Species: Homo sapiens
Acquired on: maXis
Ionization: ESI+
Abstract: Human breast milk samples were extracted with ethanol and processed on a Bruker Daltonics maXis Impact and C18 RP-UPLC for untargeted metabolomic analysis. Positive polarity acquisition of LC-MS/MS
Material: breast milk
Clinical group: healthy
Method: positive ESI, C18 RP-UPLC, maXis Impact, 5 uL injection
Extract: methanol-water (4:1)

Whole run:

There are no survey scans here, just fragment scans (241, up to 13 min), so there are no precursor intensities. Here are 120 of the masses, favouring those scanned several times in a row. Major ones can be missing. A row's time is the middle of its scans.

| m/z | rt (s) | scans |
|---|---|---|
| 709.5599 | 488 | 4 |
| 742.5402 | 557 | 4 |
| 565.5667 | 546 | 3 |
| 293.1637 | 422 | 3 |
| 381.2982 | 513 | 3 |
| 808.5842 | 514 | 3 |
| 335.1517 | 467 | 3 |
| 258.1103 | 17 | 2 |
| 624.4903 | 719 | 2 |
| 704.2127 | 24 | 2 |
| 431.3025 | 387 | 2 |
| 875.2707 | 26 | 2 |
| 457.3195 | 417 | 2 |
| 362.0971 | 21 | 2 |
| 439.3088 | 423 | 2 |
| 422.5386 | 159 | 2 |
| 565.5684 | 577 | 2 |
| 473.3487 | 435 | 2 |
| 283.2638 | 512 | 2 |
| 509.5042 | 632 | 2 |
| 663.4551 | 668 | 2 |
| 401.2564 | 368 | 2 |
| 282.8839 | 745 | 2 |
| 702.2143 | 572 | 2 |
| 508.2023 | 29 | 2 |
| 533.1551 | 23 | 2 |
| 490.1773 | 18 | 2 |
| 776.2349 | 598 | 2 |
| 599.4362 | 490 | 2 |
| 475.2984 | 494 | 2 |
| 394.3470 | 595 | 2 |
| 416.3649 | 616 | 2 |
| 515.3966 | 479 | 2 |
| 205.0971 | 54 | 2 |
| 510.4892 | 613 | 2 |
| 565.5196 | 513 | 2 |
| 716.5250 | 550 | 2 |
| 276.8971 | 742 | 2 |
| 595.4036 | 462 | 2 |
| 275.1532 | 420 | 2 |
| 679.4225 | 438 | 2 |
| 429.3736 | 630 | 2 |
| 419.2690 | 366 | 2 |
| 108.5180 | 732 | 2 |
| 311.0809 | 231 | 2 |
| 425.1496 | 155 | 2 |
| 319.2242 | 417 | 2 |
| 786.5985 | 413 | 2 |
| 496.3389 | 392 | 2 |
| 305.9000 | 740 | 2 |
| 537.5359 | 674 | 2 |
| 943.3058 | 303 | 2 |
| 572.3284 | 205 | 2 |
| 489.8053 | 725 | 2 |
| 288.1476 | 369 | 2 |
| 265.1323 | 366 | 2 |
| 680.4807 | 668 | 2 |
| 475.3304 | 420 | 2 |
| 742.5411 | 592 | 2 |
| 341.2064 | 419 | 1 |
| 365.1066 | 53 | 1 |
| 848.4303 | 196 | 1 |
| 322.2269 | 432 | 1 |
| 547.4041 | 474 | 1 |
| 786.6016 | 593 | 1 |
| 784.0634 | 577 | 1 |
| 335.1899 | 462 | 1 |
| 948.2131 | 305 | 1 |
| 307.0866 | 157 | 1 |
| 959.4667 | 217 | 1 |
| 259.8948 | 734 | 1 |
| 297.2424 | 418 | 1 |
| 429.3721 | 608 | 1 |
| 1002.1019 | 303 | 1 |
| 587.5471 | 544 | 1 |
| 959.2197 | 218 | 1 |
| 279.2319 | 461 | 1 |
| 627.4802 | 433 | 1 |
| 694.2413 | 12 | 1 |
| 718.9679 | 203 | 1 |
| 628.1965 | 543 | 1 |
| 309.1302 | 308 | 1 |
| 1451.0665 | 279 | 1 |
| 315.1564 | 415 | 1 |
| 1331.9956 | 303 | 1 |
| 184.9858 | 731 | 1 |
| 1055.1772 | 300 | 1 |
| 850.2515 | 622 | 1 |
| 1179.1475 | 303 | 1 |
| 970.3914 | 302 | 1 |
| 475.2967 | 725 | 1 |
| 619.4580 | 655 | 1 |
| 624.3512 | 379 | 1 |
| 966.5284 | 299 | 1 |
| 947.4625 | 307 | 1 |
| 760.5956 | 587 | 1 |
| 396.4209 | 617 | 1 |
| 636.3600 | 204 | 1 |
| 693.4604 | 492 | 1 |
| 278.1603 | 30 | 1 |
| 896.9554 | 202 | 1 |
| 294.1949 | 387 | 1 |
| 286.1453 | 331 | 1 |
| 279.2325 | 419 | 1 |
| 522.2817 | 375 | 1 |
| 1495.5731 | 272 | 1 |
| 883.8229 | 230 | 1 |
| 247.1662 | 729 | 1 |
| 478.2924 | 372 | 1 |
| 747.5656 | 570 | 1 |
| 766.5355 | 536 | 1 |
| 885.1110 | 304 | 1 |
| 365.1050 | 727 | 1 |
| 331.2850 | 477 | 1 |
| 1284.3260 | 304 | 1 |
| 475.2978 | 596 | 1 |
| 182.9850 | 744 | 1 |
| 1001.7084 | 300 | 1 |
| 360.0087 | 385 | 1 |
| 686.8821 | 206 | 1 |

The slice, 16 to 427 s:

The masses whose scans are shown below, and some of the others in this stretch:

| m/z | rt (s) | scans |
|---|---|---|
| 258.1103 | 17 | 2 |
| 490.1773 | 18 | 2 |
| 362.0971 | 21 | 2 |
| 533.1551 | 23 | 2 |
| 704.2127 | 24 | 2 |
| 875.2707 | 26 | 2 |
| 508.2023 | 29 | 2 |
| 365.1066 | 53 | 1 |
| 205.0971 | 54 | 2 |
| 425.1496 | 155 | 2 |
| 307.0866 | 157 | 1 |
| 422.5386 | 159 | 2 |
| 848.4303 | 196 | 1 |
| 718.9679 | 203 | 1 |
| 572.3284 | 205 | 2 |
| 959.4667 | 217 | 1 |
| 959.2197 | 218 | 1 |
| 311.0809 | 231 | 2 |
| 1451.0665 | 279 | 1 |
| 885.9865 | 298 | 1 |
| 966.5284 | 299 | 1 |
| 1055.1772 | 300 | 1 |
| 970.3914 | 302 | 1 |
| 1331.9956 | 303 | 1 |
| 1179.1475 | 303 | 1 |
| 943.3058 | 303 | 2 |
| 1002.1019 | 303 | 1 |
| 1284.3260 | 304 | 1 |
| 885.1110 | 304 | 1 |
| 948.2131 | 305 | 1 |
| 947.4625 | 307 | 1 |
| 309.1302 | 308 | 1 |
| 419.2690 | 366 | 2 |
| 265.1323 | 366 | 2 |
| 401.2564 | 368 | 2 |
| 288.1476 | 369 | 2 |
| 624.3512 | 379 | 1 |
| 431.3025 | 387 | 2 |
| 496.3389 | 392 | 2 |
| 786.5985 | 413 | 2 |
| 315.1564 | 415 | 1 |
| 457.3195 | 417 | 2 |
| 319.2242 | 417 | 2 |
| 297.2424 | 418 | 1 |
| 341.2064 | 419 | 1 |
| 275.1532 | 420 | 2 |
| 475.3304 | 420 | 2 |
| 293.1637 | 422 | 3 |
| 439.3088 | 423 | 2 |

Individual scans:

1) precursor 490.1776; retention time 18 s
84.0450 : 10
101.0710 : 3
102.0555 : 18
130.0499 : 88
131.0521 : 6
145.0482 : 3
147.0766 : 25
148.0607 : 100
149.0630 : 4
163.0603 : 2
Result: Probably not a sample metabolite as such: magnesium adduct ion, MgC17H30N4O11+. Estimated probability 0.56.

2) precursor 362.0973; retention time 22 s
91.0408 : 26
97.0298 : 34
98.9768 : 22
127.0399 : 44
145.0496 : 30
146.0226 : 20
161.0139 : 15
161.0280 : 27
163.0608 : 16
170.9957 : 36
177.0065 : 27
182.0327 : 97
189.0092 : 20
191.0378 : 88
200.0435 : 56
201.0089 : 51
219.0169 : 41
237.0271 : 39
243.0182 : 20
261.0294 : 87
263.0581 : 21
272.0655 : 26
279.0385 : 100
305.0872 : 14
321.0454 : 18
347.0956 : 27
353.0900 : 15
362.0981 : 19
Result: Precursor loses C6H10O5 to 200.0435, C6H12O6 to 182.0327.

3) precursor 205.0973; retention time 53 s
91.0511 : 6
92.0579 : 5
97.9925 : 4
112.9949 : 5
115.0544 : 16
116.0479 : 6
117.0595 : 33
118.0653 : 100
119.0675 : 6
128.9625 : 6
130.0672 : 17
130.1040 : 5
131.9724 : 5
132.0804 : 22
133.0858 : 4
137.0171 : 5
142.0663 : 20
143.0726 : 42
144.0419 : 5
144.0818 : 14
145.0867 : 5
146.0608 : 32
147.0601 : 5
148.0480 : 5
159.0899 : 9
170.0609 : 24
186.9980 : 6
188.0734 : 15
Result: Likely formula C11H12N2O2 ([M+H]+, ion C11H13N2O2+). A better scan would help confirm this. Estimated probability 0.92.
Peaks: 170.0609: C11H8NO+ | 146.0608: C9H8NO+ | 143.0726: C10H9N+• | 132.0804: C9H10N+ | 118.0653: C8H8N+ | 115.0544: C9H7+ | 91.0511: C2H7N2O2+

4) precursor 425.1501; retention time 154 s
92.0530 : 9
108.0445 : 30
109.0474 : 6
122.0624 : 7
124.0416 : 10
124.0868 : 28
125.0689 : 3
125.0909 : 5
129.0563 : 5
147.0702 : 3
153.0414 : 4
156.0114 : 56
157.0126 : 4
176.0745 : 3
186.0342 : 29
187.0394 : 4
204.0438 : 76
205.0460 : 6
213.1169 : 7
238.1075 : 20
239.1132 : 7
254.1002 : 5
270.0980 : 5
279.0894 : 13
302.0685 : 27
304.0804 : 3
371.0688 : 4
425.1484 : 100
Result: Likely formula C18H24N4O6S ([M+H]+, ion C18H25N4O6S+). Estimated probability 0.90. Class: Benzene and substituted derivatives.
Peaks: 425.1484: precursor | 302.0685: C12H16NO6S+ | 279.0894: C11H19O6S+ | 270.0980: C12H16NO6+ | 254.1002: C16H16NS+ | 238.1075: C12H16NO4+ | 213.1169: C9H17N4S+ | 156.0114: C6H6NO2S+ | 153.0414: C5H5N4O2+ | 124.0868: C6H10N3+ | 108.0445: C6H6NO+ | 92.0530: C3H10NS+
Candidates for C18H24N4O6S [M+H]+, with the chance of each: Cc1cc(C)nc(NS(=O)(=O)c2ccc(NC3OC(C)C(O)C(O)C3O)cc2)n1 (in silico) (0.22) | something else (0.78)

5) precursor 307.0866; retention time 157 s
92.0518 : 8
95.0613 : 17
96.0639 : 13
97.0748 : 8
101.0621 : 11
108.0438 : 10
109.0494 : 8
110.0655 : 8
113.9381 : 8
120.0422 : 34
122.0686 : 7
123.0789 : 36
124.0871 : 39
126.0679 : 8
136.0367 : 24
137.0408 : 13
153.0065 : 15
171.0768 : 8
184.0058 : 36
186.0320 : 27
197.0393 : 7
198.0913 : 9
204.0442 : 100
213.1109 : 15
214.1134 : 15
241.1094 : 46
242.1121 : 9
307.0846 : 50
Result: [M+H]+ of C13H14N4O3S; best candidate, uncertain: Cc1cc(C)nc(NS(=O)(=O)c2ccc(NC=O)cc2)n1. Estimated probability 0.69. Class: Benzene and substituted derivatives.
Peaks: 307.0846: precursor | 241.1094: C13H13N4O+ | 204.0442: C6H10N3O3S+ | 186.0320: C11H6O3+• | 184.0058: C7H6NO3S+ | 171.0768: C7H11N2O3+ | 124.0871: C6H10N3+ | 123.0789: C6H9N3+• | 120.0422: C5H4N4+• | 108.0438: C6H6NO+ | 95.0613: C5H7N2+
Candidates for C13H14N4O3S [M+H]+, with the chance of each: Cc1cc(C)nc(NS(=O)(=O)c2ccc(NC=O)cc2)n1 (0.69) | something else (0.31)

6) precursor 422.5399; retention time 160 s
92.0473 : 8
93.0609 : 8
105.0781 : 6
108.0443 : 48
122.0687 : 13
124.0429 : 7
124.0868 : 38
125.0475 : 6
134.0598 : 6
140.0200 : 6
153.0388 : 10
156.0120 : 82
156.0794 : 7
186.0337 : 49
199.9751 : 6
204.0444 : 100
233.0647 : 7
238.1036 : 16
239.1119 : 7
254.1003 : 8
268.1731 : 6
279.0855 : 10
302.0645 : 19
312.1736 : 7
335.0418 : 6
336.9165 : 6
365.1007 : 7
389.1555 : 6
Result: Fragments with one fitting formula: 124.0868 C6H10N3+.

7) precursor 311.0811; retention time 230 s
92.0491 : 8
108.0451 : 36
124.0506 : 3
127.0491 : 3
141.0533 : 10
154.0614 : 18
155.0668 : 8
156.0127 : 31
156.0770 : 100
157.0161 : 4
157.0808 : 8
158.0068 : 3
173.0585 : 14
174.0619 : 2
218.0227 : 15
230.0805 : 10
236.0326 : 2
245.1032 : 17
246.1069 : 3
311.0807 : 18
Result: [M+H]+ of C12H14N4O4S, probably Sulfadimethoxine, COc1cc(NS(=O)(=O)c2ccc(N)cc2)nc(OC)n1. Estimated probability 0.78. Class: Benzene and substituted derivatives.
Peaks: 311.0807: precursor | 245.1032: C12H13N4O2+ | 230.0805: C11H10N4O2+• | 218.0227: C6H8N3O4S+ (*S(=O)(=O)Nc1cc(OC)nc(OC)n1) | 173.0585: C9H7N3O+• | 156.0770: C6H10N3O2+ (*Nc1cc(OC)nc(OC)n1) | 154.0614: C6H8N3O2+ (*Nc1cc(OC)nc(OC)n1) | 108.0451: C6H6NO+ | 92.0491: C6H6N+ (*c1ccc(N)cc1)
Candidates for C12H14N4O4S [M+H]+, with the chance of each: Sulfadimethoxine, COc1cc(NS(=O)(=O)c2ccc(N)cc2)nc(OC)n1 (0.78) | sulphamoprine, COc1cc(OC)nc(NS(=O)(=O)c2ccc(N)cc2)n1 (0.09) | Sulfadoxine, COc1ncnc(NS(=O)(=O)c2ccc(N)cc2)c1OC (0.05) | something else (0.08)

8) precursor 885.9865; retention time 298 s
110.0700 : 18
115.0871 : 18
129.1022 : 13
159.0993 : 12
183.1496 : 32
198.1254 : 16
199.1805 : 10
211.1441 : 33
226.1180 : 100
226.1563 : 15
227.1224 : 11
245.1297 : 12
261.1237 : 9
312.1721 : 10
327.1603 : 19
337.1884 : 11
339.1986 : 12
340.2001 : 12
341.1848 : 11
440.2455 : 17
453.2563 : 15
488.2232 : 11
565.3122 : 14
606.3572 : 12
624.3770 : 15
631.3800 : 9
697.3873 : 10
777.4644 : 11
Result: Fragments with one fitting formula: 115.0871 C5H11N2O+.

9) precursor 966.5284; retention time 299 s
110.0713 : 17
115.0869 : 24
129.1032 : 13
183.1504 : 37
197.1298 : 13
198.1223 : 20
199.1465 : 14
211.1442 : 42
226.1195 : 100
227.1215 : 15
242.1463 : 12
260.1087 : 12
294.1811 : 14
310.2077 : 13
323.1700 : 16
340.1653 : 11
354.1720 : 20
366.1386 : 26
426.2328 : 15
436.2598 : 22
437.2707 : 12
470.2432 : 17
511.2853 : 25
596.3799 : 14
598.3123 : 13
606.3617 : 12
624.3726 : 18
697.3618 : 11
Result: Fragments with one fitting formula: 115.0869 C5H11N2O+.

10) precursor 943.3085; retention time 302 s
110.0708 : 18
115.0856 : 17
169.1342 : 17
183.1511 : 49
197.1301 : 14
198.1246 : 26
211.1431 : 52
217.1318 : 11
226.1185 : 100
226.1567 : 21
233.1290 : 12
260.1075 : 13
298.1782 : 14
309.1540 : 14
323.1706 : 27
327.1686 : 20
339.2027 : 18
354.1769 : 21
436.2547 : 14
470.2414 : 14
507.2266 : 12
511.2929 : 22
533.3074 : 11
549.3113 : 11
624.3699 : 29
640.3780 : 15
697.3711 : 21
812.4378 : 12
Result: Fragments with one fitting formula: 169.1342 C9H17N2O+, 110.0708 C5H8N3+.

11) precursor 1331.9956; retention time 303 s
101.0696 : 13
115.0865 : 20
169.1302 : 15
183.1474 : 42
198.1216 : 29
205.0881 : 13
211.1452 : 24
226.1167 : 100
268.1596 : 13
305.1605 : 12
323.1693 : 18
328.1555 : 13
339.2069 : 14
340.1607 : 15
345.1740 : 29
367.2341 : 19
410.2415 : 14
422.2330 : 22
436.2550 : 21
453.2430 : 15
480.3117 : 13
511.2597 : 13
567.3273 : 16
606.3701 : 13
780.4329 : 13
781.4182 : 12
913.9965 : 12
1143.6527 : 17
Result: Fragments with one fitting formula: 115.0865 C5H11N2O+.

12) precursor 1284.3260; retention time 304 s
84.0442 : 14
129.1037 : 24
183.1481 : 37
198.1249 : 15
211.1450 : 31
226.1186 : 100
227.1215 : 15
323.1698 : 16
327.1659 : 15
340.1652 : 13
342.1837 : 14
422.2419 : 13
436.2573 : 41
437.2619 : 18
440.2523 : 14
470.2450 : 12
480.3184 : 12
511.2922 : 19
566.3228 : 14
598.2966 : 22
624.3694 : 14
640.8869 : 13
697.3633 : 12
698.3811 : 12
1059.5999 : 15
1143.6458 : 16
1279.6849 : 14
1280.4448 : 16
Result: Fragments with one fitting formula: 84.0442 C4H6NO+.

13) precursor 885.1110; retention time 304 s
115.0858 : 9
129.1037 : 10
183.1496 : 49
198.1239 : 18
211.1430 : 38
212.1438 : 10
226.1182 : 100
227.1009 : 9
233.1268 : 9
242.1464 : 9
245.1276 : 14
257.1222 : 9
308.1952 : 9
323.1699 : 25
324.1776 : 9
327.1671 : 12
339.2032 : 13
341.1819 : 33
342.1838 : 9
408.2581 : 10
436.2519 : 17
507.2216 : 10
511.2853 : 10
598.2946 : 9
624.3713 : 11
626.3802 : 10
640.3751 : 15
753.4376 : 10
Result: Fragments with one fitting formula: 115.0858 C5H11N2O+.

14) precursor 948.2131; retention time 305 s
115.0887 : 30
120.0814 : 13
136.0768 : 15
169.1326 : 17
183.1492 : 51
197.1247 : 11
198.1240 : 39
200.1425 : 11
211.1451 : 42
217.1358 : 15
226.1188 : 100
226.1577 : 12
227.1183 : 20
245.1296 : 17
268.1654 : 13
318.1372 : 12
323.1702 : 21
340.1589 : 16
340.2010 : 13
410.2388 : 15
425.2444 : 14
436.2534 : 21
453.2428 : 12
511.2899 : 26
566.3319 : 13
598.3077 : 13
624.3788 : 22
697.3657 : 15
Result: Fragments with one fitting formula: 120.0814 C8H10N+.

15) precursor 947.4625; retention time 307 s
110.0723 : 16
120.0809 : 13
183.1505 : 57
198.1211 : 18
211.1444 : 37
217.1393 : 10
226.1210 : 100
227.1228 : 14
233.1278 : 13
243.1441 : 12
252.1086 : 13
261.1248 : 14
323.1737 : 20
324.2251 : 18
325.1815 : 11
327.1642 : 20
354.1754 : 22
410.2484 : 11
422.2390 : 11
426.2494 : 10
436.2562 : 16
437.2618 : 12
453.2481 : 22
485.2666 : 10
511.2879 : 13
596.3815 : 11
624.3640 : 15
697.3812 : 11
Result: Fragments with one fitting formula: 120.0809 C8H10N+.

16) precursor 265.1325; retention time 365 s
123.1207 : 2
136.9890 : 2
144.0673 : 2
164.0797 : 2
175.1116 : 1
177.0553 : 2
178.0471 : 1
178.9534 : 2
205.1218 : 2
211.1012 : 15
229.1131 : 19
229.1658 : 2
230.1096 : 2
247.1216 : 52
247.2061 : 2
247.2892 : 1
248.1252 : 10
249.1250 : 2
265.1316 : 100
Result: Precursor loses H2O to 247.1216, 3 H2O to 211.1012.

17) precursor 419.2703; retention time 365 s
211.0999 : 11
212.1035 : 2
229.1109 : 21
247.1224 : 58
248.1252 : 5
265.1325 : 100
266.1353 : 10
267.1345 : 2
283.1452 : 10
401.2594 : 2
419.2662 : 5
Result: Tentative formulas, best first: C27H35N2O2+, score 0.51. The first would be C27H34N2O2 as [M+H]+. Under C27H35N2O2+: assigned ions: 283.1452 C17H19N2O2+, 265.1325 C17H17N2O+, 247.1224 C17H15N2+.

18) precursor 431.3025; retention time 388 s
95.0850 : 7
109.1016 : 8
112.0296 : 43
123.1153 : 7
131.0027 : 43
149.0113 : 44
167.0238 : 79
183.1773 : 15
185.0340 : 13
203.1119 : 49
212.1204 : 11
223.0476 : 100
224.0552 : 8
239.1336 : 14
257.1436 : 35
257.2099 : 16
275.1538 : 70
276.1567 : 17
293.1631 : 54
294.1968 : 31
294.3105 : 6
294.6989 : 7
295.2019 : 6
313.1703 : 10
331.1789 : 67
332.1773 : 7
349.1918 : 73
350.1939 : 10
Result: Fragments with one fitting formula: 109.1016 C8H13+, 95.0850 C7H11+.

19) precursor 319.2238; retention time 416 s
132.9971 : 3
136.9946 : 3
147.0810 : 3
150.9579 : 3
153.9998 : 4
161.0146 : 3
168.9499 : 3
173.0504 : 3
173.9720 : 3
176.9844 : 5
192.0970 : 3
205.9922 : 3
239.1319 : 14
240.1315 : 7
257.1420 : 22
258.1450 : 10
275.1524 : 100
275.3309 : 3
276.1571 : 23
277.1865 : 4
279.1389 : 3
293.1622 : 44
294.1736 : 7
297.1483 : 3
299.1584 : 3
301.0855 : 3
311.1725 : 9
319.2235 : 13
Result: Tentative composition C18H32NaO3+. Another ion of the same compound would help confirm this. Much of the strong signal is not assigned to this ion.

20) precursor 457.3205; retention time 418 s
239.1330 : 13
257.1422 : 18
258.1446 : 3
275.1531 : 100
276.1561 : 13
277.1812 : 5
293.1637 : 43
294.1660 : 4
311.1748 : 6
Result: Tentative formulas, best first: C23H45N4O3S+, score 0.12.

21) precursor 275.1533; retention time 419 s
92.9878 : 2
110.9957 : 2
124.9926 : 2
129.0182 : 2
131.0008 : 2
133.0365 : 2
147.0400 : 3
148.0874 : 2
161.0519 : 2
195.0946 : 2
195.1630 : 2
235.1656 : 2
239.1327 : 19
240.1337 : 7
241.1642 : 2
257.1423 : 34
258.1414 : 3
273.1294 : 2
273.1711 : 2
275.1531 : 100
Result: Precursor loses H2O to 257.1423, 2 H2O to 239.1327.

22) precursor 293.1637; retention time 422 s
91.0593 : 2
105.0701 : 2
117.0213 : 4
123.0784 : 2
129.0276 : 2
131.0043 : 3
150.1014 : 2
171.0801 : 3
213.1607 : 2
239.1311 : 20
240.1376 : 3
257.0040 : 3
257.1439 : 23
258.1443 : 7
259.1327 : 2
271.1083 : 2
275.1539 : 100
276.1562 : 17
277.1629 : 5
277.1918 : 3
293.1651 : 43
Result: Precursor loses H2O to 275.1539. Tentative formulas, best first: C19H21N2O+, score 0.89. The first would be C19H20N2O as [M+H]+.

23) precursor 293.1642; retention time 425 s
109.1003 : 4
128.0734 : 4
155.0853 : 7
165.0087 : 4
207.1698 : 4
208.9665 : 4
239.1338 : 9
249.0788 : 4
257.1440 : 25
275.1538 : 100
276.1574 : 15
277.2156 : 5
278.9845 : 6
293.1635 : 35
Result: Precursor loses H2O to 275.1538. Tentative formulas, best first: C19H21N2O+, score 0.83. The first would be C19H20N2O as [M+H]+. Under C19H21N2O+: assigned product ions: 275.1538 C19H19N2+, 155.0853 C12H11+, 109.1003 C8H13+.

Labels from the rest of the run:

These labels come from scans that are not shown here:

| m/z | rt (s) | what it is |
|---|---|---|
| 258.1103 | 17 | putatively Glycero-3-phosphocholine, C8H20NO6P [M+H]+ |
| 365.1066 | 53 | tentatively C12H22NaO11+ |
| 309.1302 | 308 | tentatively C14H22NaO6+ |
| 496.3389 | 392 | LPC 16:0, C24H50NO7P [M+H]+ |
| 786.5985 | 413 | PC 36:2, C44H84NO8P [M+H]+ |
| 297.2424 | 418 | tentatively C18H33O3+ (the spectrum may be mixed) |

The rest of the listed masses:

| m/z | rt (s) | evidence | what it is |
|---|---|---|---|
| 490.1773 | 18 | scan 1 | probably a magnesium adduct ion |
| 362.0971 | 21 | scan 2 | unassigned |
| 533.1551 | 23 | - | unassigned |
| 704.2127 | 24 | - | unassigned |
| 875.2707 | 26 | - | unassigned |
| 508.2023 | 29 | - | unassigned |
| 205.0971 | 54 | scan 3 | probably C11H12N2O2 [M+H]+ |
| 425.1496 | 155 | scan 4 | probably C18H24N4O6S [M+H]+ |
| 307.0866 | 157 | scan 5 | tentatively Cc1cc(C)nc(NS(=O)(=O)c2ccc(NC=O)cc2)n1, C13H14N4O3S [M+H]+ |
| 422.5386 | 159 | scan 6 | unassigned |
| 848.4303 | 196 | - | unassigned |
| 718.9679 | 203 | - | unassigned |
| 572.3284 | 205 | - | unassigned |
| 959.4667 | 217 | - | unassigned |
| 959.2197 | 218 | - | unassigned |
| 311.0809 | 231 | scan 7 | likely Sulfadimethoxine, C12H14N4O4S [M+H]+, often an added standard |
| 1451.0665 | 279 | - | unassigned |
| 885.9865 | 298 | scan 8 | unassigned |
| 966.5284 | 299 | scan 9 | unassigned |
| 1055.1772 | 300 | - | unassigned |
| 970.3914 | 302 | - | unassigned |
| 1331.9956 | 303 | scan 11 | unassigned |
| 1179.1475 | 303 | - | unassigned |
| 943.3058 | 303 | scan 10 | unassigned |
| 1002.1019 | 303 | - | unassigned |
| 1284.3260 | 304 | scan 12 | unassigned |
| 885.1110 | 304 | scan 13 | unassigned |
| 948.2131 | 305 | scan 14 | unassigned |
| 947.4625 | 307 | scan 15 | unassigned |
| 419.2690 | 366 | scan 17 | unassigned |
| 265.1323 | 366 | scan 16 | unassigned |
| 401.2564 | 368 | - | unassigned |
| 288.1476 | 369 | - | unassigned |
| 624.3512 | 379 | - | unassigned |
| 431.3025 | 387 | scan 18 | unassigned |
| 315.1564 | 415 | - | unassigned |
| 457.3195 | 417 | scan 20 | unassigned |
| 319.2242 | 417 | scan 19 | tentatively C18H32NaO3+ (the spectrum may be mixed) |
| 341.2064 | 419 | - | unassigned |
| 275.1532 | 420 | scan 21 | unassigned |
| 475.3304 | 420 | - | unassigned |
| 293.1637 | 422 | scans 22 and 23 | unassigned |
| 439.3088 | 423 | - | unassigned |